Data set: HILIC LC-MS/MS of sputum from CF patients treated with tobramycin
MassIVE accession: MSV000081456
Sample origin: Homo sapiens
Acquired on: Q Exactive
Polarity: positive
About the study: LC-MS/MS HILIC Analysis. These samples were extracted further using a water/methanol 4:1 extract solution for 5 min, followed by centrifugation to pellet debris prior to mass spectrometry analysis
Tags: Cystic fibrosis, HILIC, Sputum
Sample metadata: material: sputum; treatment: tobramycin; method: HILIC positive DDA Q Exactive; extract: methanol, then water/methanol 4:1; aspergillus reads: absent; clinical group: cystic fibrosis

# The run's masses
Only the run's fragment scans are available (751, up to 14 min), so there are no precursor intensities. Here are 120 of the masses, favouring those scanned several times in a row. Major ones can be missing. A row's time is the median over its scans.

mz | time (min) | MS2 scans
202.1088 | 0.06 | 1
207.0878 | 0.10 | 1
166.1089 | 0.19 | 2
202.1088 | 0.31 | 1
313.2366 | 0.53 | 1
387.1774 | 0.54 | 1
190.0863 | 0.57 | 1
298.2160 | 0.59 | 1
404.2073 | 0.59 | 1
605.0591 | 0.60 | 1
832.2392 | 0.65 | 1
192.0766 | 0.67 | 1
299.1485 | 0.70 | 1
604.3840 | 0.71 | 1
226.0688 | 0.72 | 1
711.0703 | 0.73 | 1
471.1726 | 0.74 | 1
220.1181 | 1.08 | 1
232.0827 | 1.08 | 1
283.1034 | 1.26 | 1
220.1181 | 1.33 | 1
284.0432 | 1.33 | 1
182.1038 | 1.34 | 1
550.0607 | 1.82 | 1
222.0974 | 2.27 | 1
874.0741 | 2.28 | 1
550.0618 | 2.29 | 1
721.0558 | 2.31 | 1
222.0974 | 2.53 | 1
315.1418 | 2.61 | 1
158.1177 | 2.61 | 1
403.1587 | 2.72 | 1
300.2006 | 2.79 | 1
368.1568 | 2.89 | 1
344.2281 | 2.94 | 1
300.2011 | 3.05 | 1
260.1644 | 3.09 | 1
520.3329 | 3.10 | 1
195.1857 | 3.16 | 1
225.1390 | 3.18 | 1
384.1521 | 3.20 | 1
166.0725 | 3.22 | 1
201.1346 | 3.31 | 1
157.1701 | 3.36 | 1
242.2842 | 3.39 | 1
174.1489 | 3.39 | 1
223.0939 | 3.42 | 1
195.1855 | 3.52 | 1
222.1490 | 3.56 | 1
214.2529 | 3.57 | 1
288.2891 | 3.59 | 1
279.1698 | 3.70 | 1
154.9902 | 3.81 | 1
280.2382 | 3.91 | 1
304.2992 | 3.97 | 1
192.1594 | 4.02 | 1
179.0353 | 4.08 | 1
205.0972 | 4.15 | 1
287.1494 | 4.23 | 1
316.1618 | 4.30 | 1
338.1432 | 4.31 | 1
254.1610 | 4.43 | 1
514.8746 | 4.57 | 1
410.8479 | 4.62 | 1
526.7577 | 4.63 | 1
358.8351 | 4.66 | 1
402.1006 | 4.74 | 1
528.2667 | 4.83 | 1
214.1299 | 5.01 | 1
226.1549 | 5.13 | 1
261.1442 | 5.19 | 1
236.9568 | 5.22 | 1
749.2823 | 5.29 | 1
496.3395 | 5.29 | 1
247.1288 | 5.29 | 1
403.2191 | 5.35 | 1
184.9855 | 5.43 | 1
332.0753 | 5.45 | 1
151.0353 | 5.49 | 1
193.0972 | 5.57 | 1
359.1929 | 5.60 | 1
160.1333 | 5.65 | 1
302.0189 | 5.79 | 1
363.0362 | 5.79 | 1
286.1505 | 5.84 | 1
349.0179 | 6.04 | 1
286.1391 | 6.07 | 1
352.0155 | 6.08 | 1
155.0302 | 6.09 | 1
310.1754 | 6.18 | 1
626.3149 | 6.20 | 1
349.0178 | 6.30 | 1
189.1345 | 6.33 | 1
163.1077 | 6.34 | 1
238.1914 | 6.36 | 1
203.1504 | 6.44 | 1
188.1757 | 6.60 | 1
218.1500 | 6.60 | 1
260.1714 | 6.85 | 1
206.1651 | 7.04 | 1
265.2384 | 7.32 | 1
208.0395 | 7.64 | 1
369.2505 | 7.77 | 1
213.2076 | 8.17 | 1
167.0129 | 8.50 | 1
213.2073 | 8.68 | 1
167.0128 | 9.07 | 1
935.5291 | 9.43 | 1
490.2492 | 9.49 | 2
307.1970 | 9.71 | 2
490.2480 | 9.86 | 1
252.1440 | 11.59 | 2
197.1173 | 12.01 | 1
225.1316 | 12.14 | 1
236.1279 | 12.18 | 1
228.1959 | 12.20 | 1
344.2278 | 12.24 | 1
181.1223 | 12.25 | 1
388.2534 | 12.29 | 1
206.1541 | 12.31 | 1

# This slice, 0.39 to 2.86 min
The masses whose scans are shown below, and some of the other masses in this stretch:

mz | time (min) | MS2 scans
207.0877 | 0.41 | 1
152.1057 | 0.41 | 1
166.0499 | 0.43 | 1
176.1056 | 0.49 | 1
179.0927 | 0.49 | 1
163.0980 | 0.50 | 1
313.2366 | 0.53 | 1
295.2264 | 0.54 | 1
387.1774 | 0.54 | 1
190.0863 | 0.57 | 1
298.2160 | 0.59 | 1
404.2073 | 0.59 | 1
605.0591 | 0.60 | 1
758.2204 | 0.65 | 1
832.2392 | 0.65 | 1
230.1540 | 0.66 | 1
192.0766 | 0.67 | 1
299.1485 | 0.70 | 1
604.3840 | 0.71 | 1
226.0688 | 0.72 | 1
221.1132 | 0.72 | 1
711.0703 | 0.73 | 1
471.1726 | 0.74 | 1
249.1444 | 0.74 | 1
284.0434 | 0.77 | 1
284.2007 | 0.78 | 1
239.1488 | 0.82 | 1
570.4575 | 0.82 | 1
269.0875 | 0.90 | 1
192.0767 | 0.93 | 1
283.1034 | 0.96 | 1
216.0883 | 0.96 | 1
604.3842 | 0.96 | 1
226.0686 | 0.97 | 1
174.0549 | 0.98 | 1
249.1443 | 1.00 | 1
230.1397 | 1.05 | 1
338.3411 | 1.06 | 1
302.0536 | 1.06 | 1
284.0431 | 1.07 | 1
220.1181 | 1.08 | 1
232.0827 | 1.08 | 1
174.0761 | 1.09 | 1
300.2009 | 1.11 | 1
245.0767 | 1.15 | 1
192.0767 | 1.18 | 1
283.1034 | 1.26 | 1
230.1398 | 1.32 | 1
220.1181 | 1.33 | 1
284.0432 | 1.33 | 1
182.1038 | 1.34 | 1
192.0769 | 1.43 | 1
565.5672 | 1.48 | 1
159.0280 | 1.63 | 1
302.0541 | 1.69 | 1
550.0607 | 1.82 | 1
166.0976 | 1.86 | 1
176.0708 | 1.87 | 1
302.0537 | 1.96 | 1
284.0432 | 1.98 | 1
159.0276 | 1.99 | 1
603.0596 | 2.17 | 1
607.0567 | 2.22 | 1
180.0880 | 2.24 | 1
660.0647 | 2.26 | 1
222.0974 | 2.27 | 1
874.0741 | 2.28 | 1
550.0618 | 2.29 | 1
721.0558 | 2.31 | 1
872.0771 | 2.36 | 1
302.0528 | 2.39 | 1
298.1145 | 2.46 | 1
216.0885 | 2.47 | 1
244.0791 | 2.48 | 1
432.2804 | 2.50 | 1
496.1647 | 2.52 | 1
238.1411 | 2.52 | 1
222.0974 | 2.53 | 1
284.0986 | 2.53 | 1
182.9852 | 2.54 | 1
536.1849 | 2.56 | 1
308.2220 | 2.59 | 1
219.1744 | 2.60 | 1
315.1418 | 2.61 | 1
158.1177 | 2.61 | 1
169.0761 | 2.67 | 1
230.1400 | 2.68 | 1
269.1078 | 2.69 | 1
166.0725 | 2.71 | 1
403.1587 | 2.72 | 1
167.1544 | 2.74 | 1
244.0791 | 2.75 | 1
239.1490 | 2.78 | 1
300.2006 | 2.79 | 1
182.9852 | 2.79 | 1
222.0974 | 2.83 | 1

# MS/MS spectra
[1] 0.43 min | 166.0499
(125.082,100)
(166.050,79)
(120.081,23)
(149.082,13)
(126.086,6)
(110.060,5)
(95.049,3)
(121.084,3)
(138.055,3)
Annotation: Best ion formula, uncertain: C8H8NO3+. Much of the strong signal is not assigned to this ion.

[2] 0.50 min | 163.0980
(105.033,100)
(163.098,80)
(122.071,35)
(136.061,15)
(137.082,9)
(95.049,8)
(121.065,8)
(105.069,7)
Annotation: Best ion formula, uncertain: C8H11N4+.

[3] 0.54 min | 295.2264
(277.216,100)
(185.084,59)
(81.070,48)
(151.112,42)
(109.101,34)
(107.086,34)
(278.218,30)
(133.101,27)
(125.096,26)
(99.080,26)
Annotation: Ion C18H31O3+, likely [M+H]+ of C18H30O3; structure open.
Peaks: 81.070 C6H9+ | 99.080 C6H11O+ | 107.086 C8H11+ | 109.101 C8H13+ | 125.096 C8H13O+ | 133.101 C10H13+ | 151.112 C10H15O+ | 277.216 C18H29O2+ (H2O lost)

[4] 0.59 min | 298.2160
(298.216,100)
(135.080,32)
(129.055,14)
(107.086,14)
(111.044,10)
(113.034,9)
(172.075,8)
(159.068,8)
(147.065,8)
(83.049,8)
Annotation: Fragments with one fitting formula: 135.080 C9H11O+, 107.086 C8H11+, 83.049 C5H7O+.

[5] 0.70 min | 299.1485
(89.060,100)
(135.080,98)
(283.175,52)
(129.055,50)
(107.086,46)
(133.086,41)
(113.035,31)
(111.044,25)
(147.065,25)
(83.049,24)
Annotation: Best ion formula, uncertain: C15H23O6+.
Peaks: 83.049 C5H7O+ | 89.060 C4H9O2+ | 107.086 C8H11+ | 111.044 C6H7O2+ | 129.055 C6H9O3+ | 133.086 C6H13O3+ | 135.080 C9H11O+ | 147.065 C6H11O4+

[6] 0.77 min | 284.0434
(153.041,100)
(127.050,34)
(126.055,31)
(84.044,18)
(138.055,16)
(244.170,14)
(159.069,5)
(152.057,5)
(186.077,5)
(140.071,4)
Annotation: Best ion formula, uncertain: C8H14NO8S+. Another ion of the same compound would help confirm this.

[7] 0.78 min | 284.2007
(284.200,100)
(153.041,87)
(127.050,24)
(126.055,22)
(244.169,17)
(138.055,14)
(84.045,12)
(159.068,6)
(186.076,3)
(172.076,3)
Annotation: Best ion formula, uncertain: C19H26NO+. This spectrum alone may not be enough to confirm it. Much of the strong signal is not assigned to this ion.

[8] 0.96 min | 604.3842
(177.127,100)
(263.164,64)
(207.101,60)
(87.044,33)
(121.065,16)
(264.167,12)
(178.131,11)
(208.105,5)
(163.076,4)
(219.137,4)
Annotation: [M+NH4]+ of C34H50O8, probably Cc1cc(CCC(=O)OCCOCCOCCOC(=O)CCc2cc(C)c(O)c(C(C)(C)C)c2)cc(C(C)(C)C)c1O. Class: Benzene and substituted derivatives.
Peaks: 87.044 C4H7O2+ | 121.065 C8H9O+ | 163.076 C10H11O2+ | 177.127 C12H17O+ | 207.101 C12H15O3+ | 263.164 C16H23O3+
Structure candidates for C34H50O8 [M+NH4]+, most likely first: Cc1cc(CCC(=O)OCCOCCOCCOC(=O)CCc2cc(C)c(O)c(C(C)(C)C)c2)cc(C(C)(C)C)c1O: 85% | not listed: 15%

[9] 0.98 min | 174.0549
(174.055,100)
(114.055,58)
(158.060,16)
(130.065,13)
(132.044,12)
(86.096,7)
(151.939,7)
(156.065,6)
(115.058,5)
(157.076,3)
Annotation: Composition C10H8NO2+; not identified further.

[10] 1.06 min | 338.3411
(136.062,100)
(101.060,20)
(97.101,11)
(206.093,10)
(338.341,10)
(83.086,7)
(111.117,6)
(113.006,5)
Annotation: Fragments with one fitting formula: 136.062 C5H6N5+, 111.117 C8H15+, 101.060 C5H9O2+, 97.101 C7H13+, 83.086 C6H11+. Possible markers: 136.062 (protonated adenine).

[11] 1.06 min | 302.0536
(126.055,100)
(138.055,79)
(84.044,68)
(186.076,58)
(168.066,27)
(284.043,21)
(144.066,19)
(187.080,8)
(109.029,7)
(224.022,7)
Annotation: Ion C8H16NO9S+, likely [M+H]+ of C8H15NO9S; structure open.
Peaks: 84.044 C4H6NO+ | 109.029 C6H5O2+ | 126.055 C6H8NO2+ | 138.055 C7H8NO2+ | 144.066 C6H10NO3+ | 224.022 C6H10NO6S+ (C2H6O3 lost) | 284.043 C8H14NO8S+ (H2O lost)
Structure candidates for C8H15NO9S [M+H]+, most likely first: N-Acetylglucosamine 6-sulfate, CC(=O)NC1C(O)OC(COS(=O)(=O)O)C(O)C1O: 42% | not listed: 58%

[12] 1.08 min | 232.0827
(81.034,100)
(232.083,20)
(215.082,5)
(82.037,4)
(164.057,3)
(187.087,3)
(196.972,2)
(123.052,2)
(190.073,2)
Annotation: Tentatively N2-(Furan-2-yl)methyl-guanine, O=c1[nH]c(NCc2ccco2)nc2nc[nH]c12 (C10H9N5O2, [M+H]+). Class: Imidazopyrimidines.
Peaks: 81.034 C5H5O+ | 232.083 C10H10N5O2+ precursor
Structure candidates for C10H9N5O2 [M+H]+, most likely first: N2-(Furan-2-yl)methyl-guanine, O=c1[nH]c(NCc2ccco2)nc2nc[nH]c12: 52% | 6-(furan-2-ylmethoxy)-7H-purin-2-amine, Nc1nc(OCc2ccco2)c2[nH]cnc2n1: 19% | 6-(furan-2-ylmethylamino)-7,9-dihydropurin-8-one, O=c1[nH]c2ncnc(NCc3ccco3)c2[nH]1: 3% | 2-amino-9-(furan-2-ylmethyl)-1H-purin-6-one, Nc1nc2c(ncn2Cc2ccco2)c(=O)[nH]1: 3% | not listed: 23%

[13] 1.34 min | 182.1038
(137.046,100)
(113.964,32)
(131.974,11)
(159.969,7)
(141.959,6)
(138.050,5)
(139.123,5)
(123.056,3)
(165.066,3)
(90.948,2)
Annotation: Mass differences fit C2H7N to 137.046. Fragments with one fitting formula: 137.046 C5H5N4O+.

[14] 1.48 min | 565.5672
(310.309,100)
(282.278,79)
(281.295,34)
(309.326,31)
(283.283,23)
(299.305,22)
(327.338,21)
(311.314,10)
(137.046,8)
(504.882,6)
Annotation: Ion C36H73N2O2+, likely [M+H]+ of C36H72N2O2; structure open. Class: Fatty Acyls.
Peaks: 281.295 C18H37N2+ | 282.278 C18H36NO+ | 299.305 C18H39N2O+ | 309.326 C20H41N2+ | 327.338 C20H43N2O+
Structure candidates for C36H72N2O2 [M+H]+, most likely first: N-[2-(hexadecanoylamino)ethyl]octadecanamide, CCCCCCCCCCCCCCCCCC(=O)NCCNC(=O)CCCCCCCCCCCCCCC: 56% | not listed: 44%

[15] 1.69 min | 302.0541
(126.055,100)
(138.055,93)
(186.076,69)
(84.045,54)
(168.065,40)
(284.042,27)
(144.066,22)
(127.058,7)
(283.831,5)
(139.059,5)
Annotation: Ion C8H16NO9S+, likely [M+H]+ of C8H15NO9S; structure open.
Peaks: 84.045 C4H6NO+ | 126.055 C6H8NO2+ | 138.055 C7H8NO2+ | 144.066 C6H10NO3+
Structure candidates for C8H15NO9S [M+H]+, most likely first: N-Acetylglucosamine 6-sulfate, CC(=O)NC1C(O)OC(COS(=O)(=O)O)C(O)C1O: 42% | not listed: 58%

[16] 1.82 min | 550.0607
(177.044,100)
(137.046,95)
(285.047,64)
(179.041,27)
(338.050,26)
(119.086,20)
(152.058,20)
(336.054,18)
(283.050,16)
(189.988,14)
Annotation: Fragments with one fitting formula: 137.046 C5H5N4O+, 119.086 C9H11+.

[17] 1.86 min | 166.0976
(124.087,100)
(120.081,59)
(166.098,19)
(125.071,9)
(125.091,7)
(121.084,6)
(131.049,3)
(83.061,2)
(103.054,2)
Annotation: Ion C8H12N3O+, likely [M+H]+ of C8H11N3O; structure open.
Peaks: 124.087 C6H10N3+ (C2H2O lost) | 125.071 C6H9N2O+ (C2H3N lost) | 166.098 C8H12N3O+ precursor

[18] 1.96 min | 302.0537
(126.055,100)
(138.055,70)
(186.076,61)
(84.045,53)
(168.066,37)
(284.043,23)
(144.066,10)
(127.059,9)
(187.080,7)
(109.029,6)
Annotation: Ion C8H16NO9S+, likely [M+H]+ of C8H15NO9S; structure open.
Peaks: 84.045 C4H6NO+ | 109.029 C6H5O2+ | 126.055 C6H8NO2+ | 138.055 C7H8NO2+ | 144.066 C6H10NO3+ | 284.043 C8H14NO8S+ (H2O lost)
Structure candidates for C8H15NO9S [M+H]+, most likely first: N-Acetylglucosamine 6-sulfate, CC(=O)NC1C(O)OC(COS(=O)(=O)O)C(O)C1O: 42% | not listed: 58%

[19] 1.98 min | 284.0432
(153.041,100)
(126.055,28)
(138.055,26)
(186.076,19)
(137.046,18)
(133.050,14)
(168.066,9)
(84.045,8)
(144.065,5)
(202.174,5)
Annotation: Best ion formula, uncertain: C8H14NO8S+. Another ion of the same compound would help confirm this.

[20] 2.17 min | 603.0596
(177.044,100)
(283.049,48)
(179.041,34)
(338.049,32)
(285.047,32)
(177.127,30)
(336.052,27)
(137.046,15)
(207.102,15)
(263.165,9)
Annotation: Fragments with one fitting formula: 137.046 C5H5N4O+.

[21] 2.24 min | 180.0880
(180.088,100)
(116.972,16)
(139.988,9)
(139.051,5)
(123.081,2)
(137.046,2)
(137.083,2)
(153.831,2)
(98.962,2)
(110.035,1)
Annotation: Best ion formula, uncertain: C7H10N5O+. This spectrum alone may not be enough to confirm it.

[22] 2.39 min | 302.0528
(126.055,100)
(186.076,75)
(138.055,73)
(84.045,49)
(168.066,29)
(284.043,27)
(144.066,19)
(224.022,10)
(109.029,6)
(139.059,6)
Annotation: Ion C8H16NO9S+, likely [M+H]+ of C8H15NO9S; structure open.
Peaks: 84.045 C4H6NO+ | 109.029 C6H5O2+ | 126.055 C6H8NO2+ | 138.055 C7H8NO2+ | 144.066 C6H10NO3+ | 224.022 C6H10NO6S+ (C2H6O3 lost) | 284.043 C8H14NO8S+ (H2O lost)
Structure candidates for C8H15NO9S [M+H]+, most likely first: N-Acetylglucosamine 6-sulfate, CC(=O)NC1C(O)OC(COS(=O)(=O)O)C(O)C1O: 42% | not listed: 58%

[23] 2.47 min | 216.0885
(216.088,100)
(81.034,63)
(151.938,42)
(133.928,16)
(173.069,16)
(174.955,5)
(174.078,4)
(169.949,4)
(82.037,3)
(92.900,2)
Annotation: [M+H]+ of C10H9N5O; probably kinetin, c1coc(CNc2[nH]cnc3ncnc2-3)c1 or a near isomer. Class: Imidazopyrimidines.
Peaks: 81.034 C5H5O+ | 173.069 C8H7N5+• | 174.078 C8H8N5+ (C2H2O lost) | 216.088 C10H10N5O+ precursor
Structure candidates for C10H9N5O [M+H]+, most likely first: kinetin, c1coc(CNc2[nH]cnc3ncnc2-3)c1: 37% | N-(furan-2-ylmethyl)-1H-pyrazolo[5,4-d]pyrimidin-4-amine, c1coc(CN=c2ncnc3[nH][nH]cc2-3)c1: 4% | 3-(furan-2-ylmethyl)-7H-purin-6-imine, N=c1ncn(Cc2ccco2)c2nc[nH]c12: 4% | not listed: 55%

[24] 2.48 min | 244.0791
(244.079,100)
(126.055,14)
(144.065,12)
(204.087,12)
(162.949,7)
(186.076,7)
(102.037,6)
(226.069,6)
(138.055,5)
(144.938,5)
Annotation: [M+Na]+ of C8H15NO6; probably N-acetylglucosamine, CC(=O)NC1C(O)OC(CO)C(O)C1O or a near isomer. Class: Organooxygen compounds. Another ion of the same compound would help confirm this.
Peaks: 126.055 C6H8NO2+ | 138.055 C7H8NO2+ | 144.065 C6H10NO3+ | 186.076 C8H12NO4+ | 204.087 C8H14NO5+ (HNaO lost) | 226.069 C8H13NNaO5+ (H2O lost) | 244.079 C8H15NNaO6+ precursor

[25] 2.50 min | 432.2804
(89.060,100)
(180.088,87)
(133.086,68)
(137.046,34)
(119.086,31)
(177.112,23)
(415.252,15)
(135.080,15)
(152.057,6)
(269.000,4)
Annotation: [M+NH4]+ of C18H38O10, probably Nonaethylene glycol, OCCOCCOCCOCCOCCOCCOCCOCCOCCO. Class: Organooxygen compounds. This scan alone may not settle the call.
Peaks: 89.060 C4H9O2+ | 119.086 C9H11+ | 133.086 C6H13O3+ | 135.080 C9H11O+ | 177.112 C8H17O4+
Structure candidates for C18H38O10 [M+NH4]+, most likely first: Nonaethylene glycol, OCCOCCOCCOCCOCCOCCOCCOCCOCCO: 85% | not listed: 15%

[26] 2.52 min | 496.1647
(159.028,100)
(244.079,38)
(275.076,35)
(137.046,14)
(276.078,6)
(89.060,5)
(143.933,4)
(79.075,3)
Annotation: Fragments with one fitting formula: 137.046 C5H5N4O+. Candidate ion formulas, none certain: C24H26N5O5S+, score 0.16.

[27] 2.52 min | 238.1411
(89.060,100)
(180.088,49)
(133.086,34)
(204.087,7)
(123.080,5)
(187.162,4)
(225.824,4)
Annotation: Fragments with one fitting formula: 133.086 C6H13O3+, 89.060 C4H9O2+. Possible markers: 133.086 (polyethylene glycol unit), 89.060 (polyethylene glycol unit).

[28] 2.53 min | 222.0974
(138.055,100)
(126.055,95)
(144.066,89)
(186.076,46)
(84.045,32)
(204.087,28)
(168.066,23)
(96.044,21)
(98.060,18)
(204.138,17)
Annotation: Elutes with scan 24, and the two masses fit one molecule, C8H15NO6, as [M+Na]+ there and [M+H]+ here. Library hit: N-acetylglucosamine; C8H15NO6; [M+H]+; CC(=O)NC1C(O)OC(CO)C(O)C1O. Ambiguous: N-Acetyl-D-Mannosamine (CC(O)=NC(C=O)C(O)C(O)C(O)CO) fits too.
Peaks: 84.045 C4H6NO+ | 96.044 C5H6NO+ | 98.060 C5H8NO+ | 126.055 C6H8NO2+ | 138.055 C7H8NO2+ | 144.066 C6H10NO3+ (C2H6O3 lost) | 168.066 C8H10NO3+ (3 H2O lost) | 186.076 C8H12NO4+ (2 H2O lost) | 204.087 C8H14NO5+ (H2O lost)

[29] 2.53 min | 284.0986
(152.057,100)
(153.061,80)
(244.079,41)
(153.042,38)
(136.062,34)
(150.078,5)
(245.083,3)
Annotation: [M+H]+ of C10H13N5O5; a weak lead is Guanosine, Nc1nc2c(ncn2C2OC(CO)C(O)C2O)c(=O)[nH]1 or something close to it.
Peaks: 136.062 C5H6N5+ | 150.078 C6H8N5+ | 152.057 C5H6N5O+ | 153.042 C7H7NO3+• | 244.079 C8H12N4O5+•

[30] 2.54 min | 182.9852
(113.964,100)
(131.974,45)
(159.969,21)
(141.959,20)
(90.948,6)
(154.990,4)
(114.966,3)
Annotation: Likely inorganic or metal-containing ion.

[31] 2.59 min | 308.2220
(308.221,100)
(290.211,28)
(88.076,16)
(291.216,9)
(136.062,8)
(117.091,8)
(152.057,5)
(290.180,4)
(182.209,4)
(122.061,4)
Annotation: Best ion formula, uncertain: C18H30NO3+. This scan alone may not settle the call.
Peaks: 88.076 C4H10NO+ | 117.091 C6H13O2+ | 290.211 C18H28NO2+ (H2O lost) | 308.221 C18H30NO3+ precursor
Structure candidates for C18H29NO3 [M+H]+, most likely first: O=C(O)CC1(CN2CC3(CCCCC3)CC2=O)CCCCC1: 12% | 1-hydroxy-12-(5-hydroxy-6-methylpyridin-2-yl)dodecan-6-one, Cc1nc(CCCCCCC(=O)CCCCCO)ccc1O: 5% | not listed: 83%

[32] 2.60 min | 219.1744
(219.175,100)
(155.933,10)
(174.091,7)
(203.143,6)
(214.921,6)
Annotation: Best ion formula, uncertain: C15H23O+.

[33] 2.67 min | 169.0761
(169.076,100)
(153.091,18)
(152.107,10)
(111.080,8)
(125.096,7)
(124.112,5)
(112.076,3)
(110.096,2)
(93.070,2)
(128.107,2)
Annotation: Fragments with one fitting formula: 93.070 C7H9+.

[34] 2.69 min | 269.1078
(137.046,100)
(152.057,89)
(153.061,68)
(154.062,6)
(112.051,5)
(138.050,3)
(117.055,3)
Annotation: Ion C10H14N5O4+, likely [M+H]+ of C10H13N5O4; structure open. The selected precursor is its M+1 isotope peak.

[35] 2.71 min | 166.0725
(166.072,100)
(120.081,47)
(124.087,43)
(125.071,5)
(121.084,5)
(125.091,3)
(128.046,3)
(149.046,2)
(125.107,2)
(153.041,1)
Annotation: Best ion formula, uncertain: C6H8N5O+.

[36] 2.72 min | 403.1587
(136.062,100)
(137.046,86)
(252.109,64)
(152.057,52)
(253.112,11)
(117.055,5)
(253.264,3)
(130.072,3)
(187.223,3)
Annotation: Fragments with one fitting formula: 137.046 C5H5N4O+, 136.062 C5H6N5+. Possible markers: 136.062 (protonated adenine).

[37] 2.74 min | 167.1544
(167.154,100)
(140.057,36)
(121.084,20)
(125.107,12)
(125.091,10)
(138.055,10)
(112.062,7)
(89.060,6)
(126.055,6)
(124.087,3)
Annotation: Composition C10H19N2+; not identified further. This scan alone may not settle the call.

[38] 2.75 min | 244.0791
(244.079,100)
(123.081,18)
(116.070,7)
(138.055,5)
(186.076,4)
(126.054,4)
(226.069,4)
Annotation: [M+Na]+ of C8H15NO6; a weak lead is N-acetylglucosamine, CC(=O)NC1C(O)OC(CO)C(O)C1O or something close to it.
Peaks: 116.070 C5H10NO2+ | 123.081 C8H11O+ | 126.054 C6H8NO2+ | 138.055 C7H8NO2+ | 186.076 C8H12NO4+ | 226.069 C8H13NNaO5+ (H2O lost) | 244.079 C8H15NNaO6+ precursor

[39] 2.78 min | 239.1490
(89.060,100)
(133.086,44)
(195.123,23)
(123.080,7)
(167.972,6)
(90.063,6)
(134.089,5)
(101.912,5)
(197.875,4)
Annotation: Tentatively pentaethylene glycol, OCCOCCOCCOCCOCCO (C10H22O6, [M+H]+). Class: Organooxygen compounds.
Peaks: 89.060 C4H9O2+ | 123.080 C8H11O+ | 133.086 C6H13O3+ | 195.123 C8H19O5+ (C2H4O lost)
Structure candidates for C10H22O6 [M+H]+, most likely first: pentaethylene glycol, OCCOCCOCCOCCOCCO: 60% | not listed: 40%

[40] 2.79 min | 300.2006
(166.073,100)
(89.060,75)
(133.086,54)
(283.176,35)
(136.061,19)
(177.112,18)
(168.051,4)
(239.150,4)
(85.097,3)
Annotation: Composition C12H30NO7+; not identified further.
Peaks: 89.060 C4H9O2+ | 133.086 C6H13O3+ | 283.176 C12H27O7+ (NH3 lost)

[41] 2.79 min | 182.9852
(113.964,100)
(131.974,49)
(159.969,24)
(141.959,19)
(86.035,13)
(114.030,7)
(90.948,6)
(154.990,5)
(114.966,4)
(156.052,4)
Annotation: Likely inorganic or metal-containing ion.

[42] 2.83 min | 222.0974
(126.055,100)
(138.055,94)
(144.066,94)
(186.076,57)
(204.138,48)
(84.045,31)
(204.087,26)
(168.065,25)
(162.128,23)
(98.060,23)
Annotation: [M+H]+ of C8H15NO6; a weak lead is N-acetylglucosamine, CC(=O)NC1C(O)OC(CO)C(O)C1O or something close to it. Class: Organooxygen compounds.
Peaks: 84.045 C4H6NO+ | 98.060 C5H8NO+ | 126.055 C6H8NO2+ | 138.055 C7H8NO2+ | 144.066 C6H10NO3+ (C2H6O3 lost) | 168.065 C8H10NO3+ (3 H2O lost) | 186.076 C8H12NO4+ (2 H2O lost) | 204.087 C8H14NO5+ (H2O lost)
Structure candidates for C8H15NO6 [M+H]+, most likely first: N-Acetyl-D-Mannosamine, CC(=O)NC(C=O)C(O)C(O)C(O)CO: 6% | N-acetylglucosamine, CC(=O)NC1C(O)OC(CO)C(O)C1O: 6% | not listed: 88%

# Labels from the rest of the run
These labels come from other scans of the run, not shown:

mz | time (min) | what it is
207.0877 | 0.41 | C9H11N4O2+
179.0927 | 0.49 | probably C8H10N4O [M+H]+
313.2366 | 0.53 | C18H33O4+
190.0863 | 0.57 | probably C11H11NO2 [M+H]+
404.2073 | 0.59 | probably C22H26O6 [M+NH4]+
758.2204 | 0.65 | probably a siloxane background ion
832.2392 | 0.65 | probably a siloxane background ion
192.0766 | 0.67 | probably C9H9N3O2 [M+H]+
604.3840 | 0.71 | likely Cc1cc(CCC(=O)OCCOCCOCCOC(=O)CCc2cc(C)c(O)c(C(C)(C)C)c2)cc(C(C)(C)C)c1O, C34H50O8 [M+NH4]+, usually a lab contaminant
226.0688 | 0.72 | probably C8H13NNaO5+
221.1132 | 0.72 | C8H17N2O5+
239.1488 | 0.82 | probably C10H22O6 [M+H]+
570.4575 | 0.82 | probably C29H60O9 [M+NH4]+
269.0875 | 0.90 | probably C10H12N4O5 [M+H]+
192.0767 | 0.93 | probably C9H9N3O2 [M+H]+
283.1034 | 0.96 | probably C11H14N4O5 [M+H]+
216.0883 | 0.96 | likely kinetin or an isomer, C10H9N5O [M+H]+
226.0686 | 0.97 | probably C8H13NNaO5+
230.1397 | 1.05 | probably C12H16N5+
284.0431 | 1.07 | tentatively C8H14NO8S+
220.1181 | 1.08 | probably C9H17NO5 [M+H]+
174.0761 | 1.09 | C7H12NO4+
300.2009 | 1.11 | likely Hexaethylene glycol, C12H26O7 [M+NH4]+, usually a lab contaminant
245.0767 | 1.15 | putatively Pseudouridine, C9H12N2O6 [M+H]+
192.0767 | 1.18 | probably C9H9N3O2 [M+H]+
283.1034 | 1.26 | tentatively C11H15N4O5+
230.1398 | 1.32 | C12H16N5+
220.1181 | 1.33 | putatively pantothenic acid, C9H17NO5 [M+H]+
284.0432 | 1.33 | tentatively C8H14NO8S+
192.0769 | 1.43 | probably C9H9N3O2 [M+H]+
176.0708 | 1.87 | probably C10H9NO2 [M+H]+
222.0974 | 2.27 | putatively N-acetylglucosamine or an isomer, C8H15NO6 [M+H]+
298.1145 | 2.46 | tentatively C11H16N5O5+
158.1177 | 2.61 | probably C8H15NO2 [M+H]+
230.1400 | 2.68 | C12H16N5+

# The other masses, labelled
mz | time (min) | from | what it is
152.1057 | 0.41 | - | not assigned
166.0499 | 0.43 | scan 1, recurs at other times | tentatively C8H8NO3+ (the spectrum may be mixed) (perhaps background, or a peak's tail)
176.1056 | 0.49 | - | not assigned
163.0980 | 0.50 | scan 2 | tentatively C8H11N4+
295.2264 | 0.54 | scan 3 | probably C18H30O3 [M+H]+
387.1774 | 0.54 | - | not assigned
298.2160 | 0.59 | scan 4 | not assigned
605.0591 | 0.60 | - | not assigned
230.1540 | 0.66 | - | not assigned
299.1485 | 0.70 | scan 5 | tentatively C15H23O6+
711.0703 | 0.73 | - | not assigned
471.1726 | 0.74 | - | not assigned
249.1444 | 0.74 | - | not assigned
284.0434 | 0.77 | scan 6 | tentatively C8H14NO8S+
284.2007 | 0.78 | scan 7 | tentatively C19H26NO+ (the spectrum may be mixed)
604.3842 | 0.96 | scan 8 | likely Cc1cc(CCC(=O)OCCOCCOCCOC(=O)CCc2cc(C)c(O)c(C(C)(C)C)c2)cc(C(C)(C)C)c1O, C34H50O8 [M+NH4]+, usually a lab contaminant
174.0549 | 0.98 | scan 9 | probably C10H8NO2+
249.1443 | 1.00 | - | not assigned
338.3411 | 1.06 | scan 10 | not assigned
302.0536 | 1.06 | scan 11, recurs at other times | probably C8H15NO9S [M+H]+ (perhaps background, or a peak's tail)
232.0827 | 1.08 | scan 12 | tentatively N2-(Furan-2-yl)methyl-guanine, C10H9N5O2 [M+H]+
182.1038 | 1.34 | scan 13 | not assigned
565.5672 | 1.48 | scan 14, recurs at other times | probably C36H72N2O2 [M+H]+ (perhaps background, or a peak's tail)
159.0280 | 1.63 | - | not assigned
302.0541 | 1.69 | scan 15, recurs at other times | probably C8H15NO9S [M+H]+ (perhaps background, or a peak's tail)
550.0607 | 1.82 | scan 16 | not assigned
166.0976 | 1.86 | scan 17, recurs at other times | probably C8H11N3O [M+H]+ (perhaps background, or a peak's tail)
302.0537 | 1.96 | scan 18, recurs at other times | probably C8H15NO9S [M+H]+ (perhaps background, or a peak's tail)
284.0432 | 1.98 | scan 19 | tentatively C8H14NO8S+
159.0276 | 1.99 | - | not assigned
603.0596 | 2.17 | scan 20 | not assigned
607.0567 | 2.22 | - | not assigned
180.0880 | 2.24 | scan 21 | tentatively C7H10N5O+
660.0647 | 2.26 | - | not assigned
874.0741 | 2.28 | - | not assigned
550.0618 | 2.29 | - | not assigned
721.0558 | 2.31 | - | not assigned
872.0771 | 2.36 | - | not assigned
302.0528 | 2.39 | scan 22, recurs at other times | probably C8H15NO9S [M+H]+ (perhaps background, or a peak's tail)
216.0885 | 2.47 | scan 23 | likely kinetin or an isomer, C10H9N5O [M+H]+
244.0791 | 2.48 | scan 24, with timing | probably [M+Na]+ of the molecule that gives 222.0974 (putatively N-acetylglucosamine or an isomer)
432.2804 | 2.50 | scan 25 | likely Nonaethylene glycol, C18H38O10 [M+NH4]+, usually a lab contaminant
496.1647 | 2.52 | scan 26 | not assigned
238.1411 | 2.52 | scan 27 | not assigned
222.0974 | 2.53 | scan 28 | putatively N-acetylglucosamine or an isomer, C8H15NO6 [M+H]+
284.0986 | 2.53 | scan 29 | tentatively Guanosine or an isomer, C10H13N5O5 [M+H]+
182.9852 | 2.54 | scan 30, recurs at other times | probably an inorganic or metal-containing ion (perhaps background, or a peak's tail)
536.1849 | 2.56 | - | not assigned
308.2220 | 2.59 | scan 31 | tentatively C18H30NO3+
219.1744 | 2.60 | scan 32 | tentatively C15H23O+
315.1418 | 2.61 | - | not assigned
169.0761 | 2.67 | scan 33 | not assigned
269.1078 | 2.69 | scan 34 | perhaps an isotope peak of C10H14N5O4+
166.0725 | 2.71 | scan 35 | tentatively C6H8N5O+
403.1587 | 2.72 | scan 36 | not assigned
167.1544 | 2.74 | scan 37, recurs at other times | probably C10H19N2+ (perhaps background, or a peak's tail)
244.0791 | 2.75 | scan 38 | tentatively N-acetylglucosamine or an isomer, C8H15NO6 [M+Na]+
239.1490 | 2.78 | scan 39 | tentatively pentaethylene glycol, C10H22O6 [M+H]+, usually a lab contaminant
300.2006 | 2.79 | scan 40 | C12H30NO7+
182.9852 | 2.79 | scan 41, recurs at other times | probably an inorganic or metal-containing ion (perhaps background, or a peak's tail)
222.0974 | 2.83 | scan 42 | tentatively N-acetylglucosamine or an isomer, C8H15NO6 [M+H]+

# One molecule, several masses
- At 2.53 min, 2 masses probably come from one molecule, putatively N-acetylglucosamine or an isomer (C8H15NO6): 222.0974 [M+H]+ and 244.0791 [M+Na]+.